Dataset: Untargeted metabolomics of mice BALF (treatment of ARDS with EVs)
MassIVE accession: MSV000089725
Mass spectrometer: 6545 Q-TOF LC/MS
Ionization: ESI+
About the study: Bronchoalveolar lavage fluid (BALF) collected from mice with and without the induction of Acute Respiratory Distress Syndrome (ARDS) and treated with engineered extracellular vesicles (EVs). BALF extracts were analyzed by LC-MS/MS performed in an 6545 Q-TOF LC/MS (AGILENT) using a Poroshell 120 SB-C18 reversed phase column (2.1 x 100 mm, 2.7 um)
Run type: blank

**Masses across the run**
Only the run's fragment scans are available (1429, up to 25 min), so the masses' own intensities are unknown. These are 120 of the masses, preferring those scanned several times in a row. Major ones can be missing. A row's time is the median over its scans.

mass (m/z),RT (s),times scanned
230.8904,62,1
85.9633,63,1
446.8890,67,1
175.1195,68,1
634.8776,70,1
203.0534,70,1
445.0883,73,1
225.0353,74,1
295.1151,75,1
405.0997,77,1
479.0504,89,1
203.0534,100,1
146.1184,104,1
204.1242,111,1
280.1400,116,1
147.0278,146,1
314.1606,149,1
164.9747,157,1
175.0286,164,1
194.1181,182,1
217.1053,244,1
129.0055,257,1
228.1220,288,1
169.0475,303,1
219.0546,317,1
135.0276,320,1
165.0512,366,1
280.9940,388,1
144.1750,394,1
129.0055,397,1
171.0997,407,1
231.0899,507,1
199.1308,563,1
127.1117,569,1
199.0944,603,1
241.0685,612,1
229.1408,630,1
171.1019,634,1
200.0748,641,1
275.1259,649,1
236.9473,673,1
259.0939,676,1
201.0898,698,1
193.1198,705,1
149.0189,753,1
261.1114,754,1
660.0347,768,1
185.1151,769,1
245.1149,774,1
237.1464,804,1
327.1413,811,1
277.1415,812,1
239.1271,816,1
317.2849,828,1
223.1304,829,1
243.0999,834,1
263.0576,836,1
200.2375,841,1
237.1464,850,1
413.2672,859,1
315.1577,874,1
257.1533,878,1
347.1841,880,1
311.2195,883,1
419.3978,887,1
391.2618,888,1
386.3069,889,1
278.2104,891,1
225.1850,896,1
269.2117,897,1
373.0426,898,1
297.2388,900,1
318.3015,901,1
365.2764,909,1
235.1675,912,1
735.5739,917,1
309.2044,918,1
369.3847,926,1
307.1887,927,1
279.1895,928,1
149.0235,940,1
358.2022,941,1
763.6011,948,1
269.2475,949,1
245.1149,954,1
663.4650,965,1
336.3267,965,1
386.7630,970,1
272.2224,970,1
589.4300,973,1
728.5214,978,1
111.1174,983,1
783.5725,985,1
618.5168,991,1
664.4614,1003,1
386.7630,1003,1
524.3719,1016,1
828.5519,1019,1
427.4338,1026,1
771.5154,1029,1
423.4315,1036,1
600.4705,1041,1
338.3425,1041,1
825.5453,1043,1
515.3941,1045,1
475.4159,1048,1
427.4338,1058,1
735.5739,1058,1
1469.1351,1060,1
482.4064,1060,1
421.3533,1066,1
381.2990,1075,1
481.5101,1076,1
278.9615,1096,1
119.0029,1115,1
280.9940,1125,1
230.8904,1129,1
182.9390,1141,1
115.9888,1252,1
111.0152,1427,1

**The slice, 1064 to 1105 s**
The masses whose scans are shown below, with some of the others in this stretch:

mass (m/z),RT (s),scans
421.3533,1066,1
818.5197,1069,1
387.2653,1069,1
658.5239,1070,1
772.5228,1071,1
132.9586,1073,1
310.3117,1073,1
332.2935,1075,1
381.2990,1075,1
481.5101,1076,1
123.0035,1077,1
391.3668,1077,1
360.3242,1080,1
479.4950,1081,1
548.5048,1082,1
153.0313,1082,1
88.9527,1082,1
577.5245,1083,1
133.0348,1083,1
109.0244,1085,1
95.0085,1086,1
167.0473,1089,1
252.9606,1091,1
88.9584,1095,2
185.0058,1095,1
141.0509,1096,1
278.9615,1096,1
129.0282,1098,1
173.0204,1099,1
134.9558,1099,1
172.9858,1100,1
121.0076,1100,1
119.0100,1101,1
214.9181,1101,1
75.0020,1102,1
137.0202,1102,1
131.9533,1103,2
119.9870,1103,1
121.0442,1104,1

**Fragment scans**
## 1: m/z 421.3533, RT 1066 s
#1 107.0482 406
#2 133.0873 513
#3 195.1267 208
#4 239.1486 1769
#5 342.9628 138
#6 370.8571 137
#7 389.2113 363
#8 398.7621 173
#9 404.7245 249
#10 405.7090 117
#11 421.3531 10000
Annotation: Tentative composition C23H49O6+. Confidence 0.74. Likely class: Organooxygen compounds.
Fragment ions:
  421.3531 = C23H49O6+ precursor
  239.1486 = C10H23O6+ (loss of C13H26)
  107.0482 = C7H7O+
Candidates for C23H48O6 [M+H]+, with the chance of each:
  27% CCCCCCCCCC(CCC)OCCOCCOCCOCCOCCO
  9% CC(C)CC(C)CCCC(C)CCOCCOCCOCCOCCOCCO
  9% 2-[2-[2-[2-(2-tridecoxyethoxy)ethoxy]ethoxy]ethoxy]ethanol, CCCCCCCCCCCCCOCCOCCOCCOCCOCCO
  8% CCC(CCCCCCOCCOCCOCCOCCOCCO)CC(C)C
  4% CCCCCCCC(CCCCC)OCCOCCOCCOCCOCCO
  43% not listed

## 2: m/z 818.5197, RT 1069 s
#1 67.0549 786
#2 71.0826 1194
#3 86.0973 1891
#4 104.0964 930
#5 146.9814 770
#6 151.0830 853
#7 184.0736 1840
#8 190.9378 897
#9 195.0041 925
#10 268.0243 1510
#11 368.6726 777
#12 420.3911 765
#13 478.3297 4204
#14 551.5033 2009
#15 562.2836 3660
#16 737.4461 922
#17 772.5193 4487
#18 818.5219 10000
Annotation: No confident match or formula.

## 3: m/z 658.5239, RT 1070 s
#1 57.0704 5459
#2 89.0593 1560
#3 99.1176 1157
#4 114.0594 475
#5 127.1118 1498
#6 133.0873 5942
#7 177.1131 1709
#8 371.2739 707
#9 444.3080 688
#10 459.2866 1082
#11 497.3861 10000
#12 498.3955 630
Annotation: Tentative composition C37H72NO8+. The call may need more than this one scan. Confidence 0.54.
Fragment ions:
  497.3861 = C29H53O6+ (loss of C8H19NO2)
  127.1118 = C8H15O+
  99.1176 = C7H15+
  57.0704 = C4H9+
Candidates for C37H68O8 [M+NH4]+, with the chance of each:
  19% CCCCC(CC)C(=O)OCC(COC(=O)C(CC)CCCC)(COC(=O)C(CC)CCCC)COC(=O)C(CC)CCCC
  6% CCCC(CCC)C(=O)OCC(COC(=O)C(CCC)CCC)(COC(=O)C(CCC)CCC)COC(=O)C(CCC)CCC
  75% not listed

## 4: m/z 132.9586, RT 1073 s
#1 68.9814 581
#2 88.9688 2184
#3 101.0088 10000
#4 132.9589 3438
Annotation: Reads as inorganic or metal-containing ion. A better scan would help confirm this. Confidence 0.70.

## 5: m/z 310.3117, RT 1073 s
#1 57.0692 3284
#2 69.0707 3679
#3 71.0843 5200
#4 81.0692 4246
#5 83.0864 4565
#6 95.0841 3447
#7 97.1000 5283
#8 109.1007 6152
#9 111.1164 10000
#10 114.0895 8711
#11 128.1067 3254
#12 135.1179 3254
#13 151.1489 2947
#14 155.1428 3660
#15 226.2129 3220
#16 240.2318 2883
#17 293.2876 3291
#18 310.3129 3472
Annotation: C20H40NO+; most likely C20H39NO as [M+H]+. No structure assigned. Confidence 0.84.
Fragment ions:
  310.3129 = C20H40NO+ precursor
  240.2318 = C15H30NO+ (loss of C5H10)
  155.1428 = C10H19O+ (loss of C10H21N)
  151.1489 = C11H19+ (loss of C9H21NO)
  135.1179 = C10H15+
  128.1067 = C7H14NO+ (loss of C13H26)
  111.1164 = C8H15+ (loss of C12H25NO)
  109.1007 = C8H13+
  83.0864 = C6H11+
  81.0692 = C6H9+
  69.0707 = C5H9+
  57.0692 = C4H9+

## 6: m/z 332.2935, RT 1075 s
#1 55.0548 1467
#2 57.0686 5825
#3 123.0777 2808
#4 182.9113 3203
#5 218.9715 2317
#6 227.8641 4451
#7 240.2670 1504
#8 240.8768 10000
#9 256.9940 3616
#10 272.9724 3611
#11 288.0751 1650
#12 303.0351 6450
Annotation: Comes out with scan 5, and together they fit one molecule, C20H39NO, as [M+H]+ there and [M+Na]+ here. So this ion is probably C20H39NNaO+.

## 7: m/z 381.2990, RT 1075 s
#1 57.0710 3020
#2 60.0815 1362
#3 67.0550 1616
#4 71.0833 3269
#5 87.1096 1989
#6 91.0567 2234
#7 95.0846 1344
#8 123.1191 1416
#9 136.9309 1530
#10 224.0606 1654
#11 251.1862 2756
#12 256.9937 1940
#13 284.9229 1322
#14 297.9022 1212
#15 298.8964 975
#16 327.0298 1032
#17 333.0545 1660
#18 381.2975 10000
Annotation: Not annotated.

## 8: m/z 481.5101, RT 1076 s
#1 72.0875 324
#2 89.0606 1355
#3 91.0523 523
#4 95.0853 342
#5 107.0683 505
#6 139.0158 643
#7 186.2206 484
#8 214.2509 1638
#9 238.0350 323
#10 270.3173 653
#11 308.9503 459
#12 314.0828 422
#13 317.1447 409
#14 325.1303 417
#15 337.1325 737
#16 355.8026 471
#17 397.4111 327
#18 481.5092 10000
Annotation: No annotation.

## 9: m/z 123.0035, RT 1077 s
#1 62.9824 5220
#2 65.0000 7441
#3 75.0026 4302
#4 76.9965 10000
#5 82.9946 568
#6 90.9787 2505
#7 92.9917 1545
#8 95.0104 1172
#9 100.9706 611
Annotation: Mass differences fit CH2O to 92.9917, CH2O2 to 76.9965, C2H4O2 to 62.9824.

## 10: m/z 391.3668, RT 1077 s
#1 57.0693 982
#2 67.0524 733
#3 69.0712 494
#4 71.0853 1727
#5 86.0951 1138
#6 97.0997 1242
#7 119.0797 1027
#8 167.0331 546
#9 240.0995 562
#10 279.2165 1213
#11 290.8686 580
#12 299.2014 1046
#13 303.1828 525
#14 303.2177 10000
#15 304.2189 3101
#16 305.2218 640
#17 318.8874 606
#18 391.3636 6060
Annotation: No confident match or formula.

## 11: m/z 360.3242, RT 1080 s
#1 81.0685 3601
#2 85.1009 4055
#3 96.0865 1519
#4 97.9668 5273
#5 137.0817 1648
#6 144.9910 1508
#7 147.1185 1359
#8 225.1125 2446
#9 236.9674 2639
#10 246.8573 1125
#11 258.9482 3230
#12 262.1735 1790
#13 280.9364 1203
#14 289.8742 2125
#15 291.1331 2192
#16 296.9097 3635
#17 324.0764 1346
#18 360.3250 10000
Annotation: Tentative composition C22H43NNaO+. This ion alone may not settle the call. Some main peaks are unassigned, so the spectrum may be mixed.

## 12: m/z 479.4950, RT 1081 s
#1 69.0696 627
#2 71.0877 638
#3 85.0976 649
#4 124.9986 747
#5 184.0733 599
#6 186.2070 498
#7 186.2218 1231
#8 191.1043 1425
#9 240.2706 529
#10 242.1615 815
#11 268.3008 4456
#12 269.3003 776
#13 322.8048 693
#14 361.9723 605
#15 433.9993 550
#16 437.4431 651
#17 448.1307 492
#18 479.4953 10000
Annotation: Tentative composition C31H63N2O+. A better scan would help confirm this.

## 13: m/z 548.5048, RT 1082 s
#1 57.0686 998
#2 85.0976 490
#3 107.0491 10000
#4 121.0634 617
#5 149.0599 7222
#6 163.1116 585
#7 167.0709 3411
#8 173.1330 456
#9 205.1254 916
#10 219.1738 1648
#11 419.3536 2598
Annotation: [M+NH4]+ of C35H62O3; a weak lead is Irganox 1076, CCCCCCCCCCCCCCCCCCOC(=O)CCc1cc(C(C)(C)C)c(O)c(C(C)(C)C)c1 or something close to it. Confidence 0.67. Likely class: Fatty Acyls.
Fragment ions:
  419.3536 = C27H47O3+ (loss of C8H19N)
  219.1738 = C15H23O+
  173.1330 = C13H17+
  167.0709 = C9H11O3+
  163.1116 = C11H15O+
  149.0599 = C9H9O2+
  107.0491 = C7H7O+

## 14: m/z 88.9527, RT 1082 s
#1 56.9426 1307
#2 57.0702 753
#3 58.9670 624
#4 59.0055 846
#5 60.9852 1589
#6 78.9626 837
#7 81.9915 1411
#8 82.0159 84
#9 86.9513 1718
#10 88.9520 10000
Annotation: Reads as inorganic or metal-containing ion. Confidence 0.80.

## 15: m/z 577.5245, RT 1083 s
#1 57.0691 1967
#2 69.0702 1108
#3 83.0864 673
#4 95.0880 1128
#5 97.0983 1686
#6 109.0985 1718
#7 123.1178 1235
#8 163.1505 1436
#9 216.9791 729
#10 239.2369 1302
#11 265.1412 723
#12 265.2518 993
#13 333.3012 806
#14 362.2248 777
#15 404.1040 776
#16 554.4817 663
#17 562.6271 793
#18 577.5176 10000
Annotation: Tentative composition C37H69O4+.

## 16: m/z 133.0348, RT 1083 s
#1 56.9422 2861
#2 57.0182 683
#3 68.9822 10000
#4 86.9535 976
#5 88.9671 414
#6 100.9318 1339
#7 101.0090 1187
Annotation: Likely magnesium adduct ion: MgC3H9O4+. Confidence 0.74.

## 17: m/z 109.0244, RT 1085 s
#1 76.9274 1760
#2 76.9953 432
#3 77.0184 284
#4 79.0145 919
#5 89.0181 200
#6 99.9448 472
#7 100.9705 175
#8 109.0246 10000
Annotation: Mass differences fit HF to 89.0181, CH2O to 79.0145.

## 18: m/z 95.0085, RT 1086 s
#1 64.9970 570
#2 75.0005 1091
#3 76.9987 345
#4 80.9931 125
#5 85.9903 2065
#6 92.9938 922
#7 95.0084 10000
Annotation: Mass differences fit H2O to 76.9987, CH2O to 64.9970.

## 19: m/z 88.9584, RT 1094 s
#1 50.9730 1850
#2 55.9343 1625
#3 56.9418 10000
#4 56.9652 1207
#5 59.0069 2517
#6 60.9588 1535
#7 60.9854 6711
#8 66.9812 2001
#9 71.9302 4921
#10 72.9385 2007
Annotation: Reads as inorganic or metal-containing ion. Confidence 0.80.

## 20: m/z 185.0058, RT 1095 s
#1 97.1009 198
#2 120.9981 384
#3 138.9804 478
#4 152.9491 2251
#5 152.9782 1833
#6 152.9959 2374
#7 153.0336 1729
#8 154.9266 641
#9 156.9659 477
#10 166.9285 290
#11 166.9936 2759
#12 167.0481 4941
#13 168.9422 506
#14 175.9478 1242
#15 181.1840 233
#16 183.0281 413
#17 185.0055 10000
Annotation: Tentative composition C5H6NaO6+. A better scan would help confirm this.

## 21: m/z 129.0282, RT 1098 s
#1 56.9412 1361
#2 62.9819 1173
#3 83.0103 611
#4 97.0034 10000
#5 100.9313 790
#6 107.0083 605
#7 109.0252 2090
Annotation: Reads as inorganic or metal-containing ion. A better scan would help confirm this. Confidence 0.53.

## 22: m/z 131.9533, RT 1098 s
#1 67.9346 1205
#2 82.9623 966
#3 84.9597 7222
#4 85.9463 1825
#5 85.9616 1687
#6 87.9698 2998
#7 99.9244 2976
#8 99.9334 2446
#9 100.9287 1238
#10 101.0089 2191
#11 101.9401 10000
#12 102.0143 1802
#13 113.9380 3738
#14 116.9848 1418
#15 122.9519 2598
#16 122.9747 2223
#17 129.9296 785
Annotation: Reads as inorganic or metal-containing ion. Confidence 0.80.

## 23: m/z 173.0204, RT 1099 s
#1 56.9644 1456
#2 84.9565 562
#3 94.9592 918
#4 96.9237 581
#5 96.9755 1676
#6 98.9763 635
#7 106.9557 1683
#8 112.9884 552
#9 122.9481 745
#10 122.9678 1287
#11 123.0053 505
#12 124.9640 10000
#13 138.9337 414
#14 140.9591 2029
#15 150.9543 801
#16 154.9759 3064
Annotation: Reads as inorganic or metal-containing ion. A better scan would help confirm this. Confidence 0.75.

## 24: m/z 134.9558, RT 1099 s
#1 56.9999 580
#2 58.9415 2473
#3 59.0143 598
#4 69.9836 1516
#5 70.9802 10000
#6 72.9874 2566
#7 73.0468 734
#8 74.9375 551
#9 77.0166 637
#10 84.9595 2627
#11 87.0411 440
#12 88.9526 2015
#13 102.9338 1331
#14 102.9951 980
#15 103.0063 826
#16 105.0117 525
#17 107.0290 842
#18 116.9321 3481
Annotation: Reads as inorganic or metal-containing ion. Confidence 0.80.

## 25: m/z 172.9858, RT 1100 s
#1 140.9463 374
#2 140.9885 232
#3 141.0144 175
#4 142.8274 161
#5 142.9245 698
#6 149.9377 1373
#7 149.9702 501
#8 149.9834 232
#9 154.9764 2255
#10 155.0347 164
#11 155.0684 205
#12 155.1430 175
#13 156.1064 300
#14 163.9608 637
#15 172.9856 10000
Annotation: Reads as inorganic or metal-containing ion. A better scan would help confirm this. Confidence 0.78.

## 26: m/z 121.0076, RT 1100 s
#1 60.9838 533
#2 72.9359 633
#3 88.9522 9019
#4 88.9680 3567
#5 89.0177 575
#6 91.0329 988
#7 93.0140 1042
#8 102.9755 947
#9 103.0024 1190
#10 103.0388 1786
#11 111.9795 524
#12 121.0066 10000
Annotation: Reads as inorganic or metal-containing ion. Confidence 0.80.

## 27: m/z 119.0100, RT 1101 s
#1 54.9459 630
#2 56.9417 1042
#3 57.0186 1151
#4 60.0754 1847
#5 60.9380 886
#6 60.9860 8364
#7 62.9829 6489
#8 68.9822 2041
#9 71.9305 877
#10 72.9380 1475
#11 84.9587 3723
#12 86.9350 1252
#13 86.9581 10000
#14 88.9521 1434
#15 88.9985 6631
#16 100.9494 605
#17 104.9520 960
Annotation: Reads as inorganic or metal-containing ion. Confidence 0.80.

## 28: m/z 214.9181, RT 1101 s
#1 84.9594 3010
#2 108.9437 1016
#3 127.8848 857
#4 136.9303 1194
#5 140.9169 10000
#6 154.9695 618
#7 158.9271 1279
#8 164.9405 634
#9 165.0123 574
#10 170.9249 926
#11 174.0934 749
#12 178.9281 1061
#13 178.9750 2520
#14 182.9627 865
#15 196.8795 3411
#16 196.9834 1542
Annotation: Reads as inorganic or metal-containing ion. Confidence 0.80.

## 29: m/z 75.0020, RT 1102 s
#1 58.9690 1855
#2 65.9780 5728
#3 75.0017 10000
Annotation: Reads as inorganic or metal-containing ion. A better scan would help confirm this. Confidence 0.76.

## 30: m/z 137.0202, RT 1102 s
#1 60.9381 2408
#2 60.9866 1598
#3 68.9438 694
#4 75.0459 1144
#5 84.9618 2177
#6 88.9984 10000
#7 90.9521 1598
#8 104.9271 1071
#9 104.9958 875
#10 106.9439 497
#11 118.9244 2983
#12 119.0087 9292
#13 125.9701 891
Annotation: Reads as inorganic or metal-containing ion. Confidence 0.80.

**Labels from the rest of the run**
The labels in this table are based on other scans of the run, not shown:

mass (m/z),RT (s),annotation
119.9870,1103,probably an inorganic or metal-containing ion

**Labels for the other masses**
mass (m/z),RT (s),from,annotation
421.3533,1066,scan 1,tentatively C23H49O6+
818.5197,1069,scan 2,unlabelled
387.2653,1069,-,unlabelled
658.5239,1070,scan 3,tentatively C37H72NO8+
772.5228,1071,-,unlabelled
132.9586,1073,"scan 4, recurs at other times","probably an inorganic or metal-containing ion (perhaps background, or a peak's tail)"
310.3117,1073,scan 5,probably C20H39NO [M+H]+
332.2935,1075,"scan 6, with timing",probably [M+Na]+ of the molecule that gives 310.3117 (C20H39NO)
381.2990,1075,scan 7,unlabelled
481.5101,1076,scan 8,unlabelled
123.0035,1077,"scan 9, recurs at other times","unlabelled (perhaps background, or a peak's tail)"
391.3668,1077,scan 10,unlabelled
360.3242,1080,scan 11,tentatively C22H43NNaO+ (the spectrum may be mixed)
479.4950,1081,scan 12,tentatively C31H63N2O+
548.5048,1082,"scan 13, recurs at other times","tentatively Irganox 1076 or an isomer, C35H62O3 [M+NH4]+, usually a lab contaminant (perhaps background, or a peak's tail)"
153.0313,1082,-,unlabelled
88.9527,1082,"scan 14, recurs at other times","probably an inorganic or metal-containing ion (perhaps background, or a peak's tail)"
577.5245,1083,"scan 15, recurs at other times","tentatively C37H69O4+ (perhaps background, or a peak's tail)"
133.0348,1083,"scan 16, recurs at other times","probably a magnesium adduct ion (perhaps background, or a peak's tail)"
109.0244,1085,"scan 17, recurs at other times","unlabelled (perhaps background, or a peak's tail)"
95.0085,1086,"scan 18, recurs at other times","unlabelled (perhaps background, or a peak's tail)"
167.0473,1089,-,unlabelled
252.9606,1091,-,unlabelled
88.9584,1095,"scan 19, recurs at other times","probably an inorganic or metal-containing ion (perhaps background, or a peak's tail)"
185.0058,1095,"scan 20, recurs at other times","tentatively C5H6NaO6+ (perhaps background, or a peak's tail)"
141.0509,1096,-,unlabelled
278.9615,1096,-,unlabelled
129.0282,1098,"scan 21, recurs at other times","probably an inorganic or metal-containing ion (perhaps background, or a peak's tail)"
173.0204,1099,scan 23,probably an inorganic or metal-containing ion
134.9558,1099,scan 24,probably an inorganic or metal-containing ion
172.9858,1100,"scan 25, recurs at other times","probably an inorganic or metal-containing ion (perhaps background, or a peak's tail)"
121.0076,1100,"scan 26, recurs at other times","probably an inorganic or metal-containing ion (perhaps background, or a peak's tail)"
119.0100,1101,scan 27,probably an inorganic or metal-containing ion
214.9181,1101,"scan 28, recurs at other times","probably an inorganic or metal-containing ion (perhaps background, or a peak's tail)"
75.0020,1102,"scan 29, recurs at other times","probably an inorganic or metal-containing ion (perhaps background, or a peak's tail)"
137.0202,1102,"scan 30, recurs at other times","probably an inorganic or metal-containing ion (perhaps background, or a peak's tail)"
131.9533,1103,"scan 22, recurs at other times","probably an inorganic or metal-containing ion (perhaps background, or a peak's tail)"
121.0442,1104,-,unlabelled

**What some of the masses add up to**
- At 1073 s, 2 masses probably come from one molecule, C20H39NO: 310.3117 [M+H]+ and 332.2935 [M+Na]+.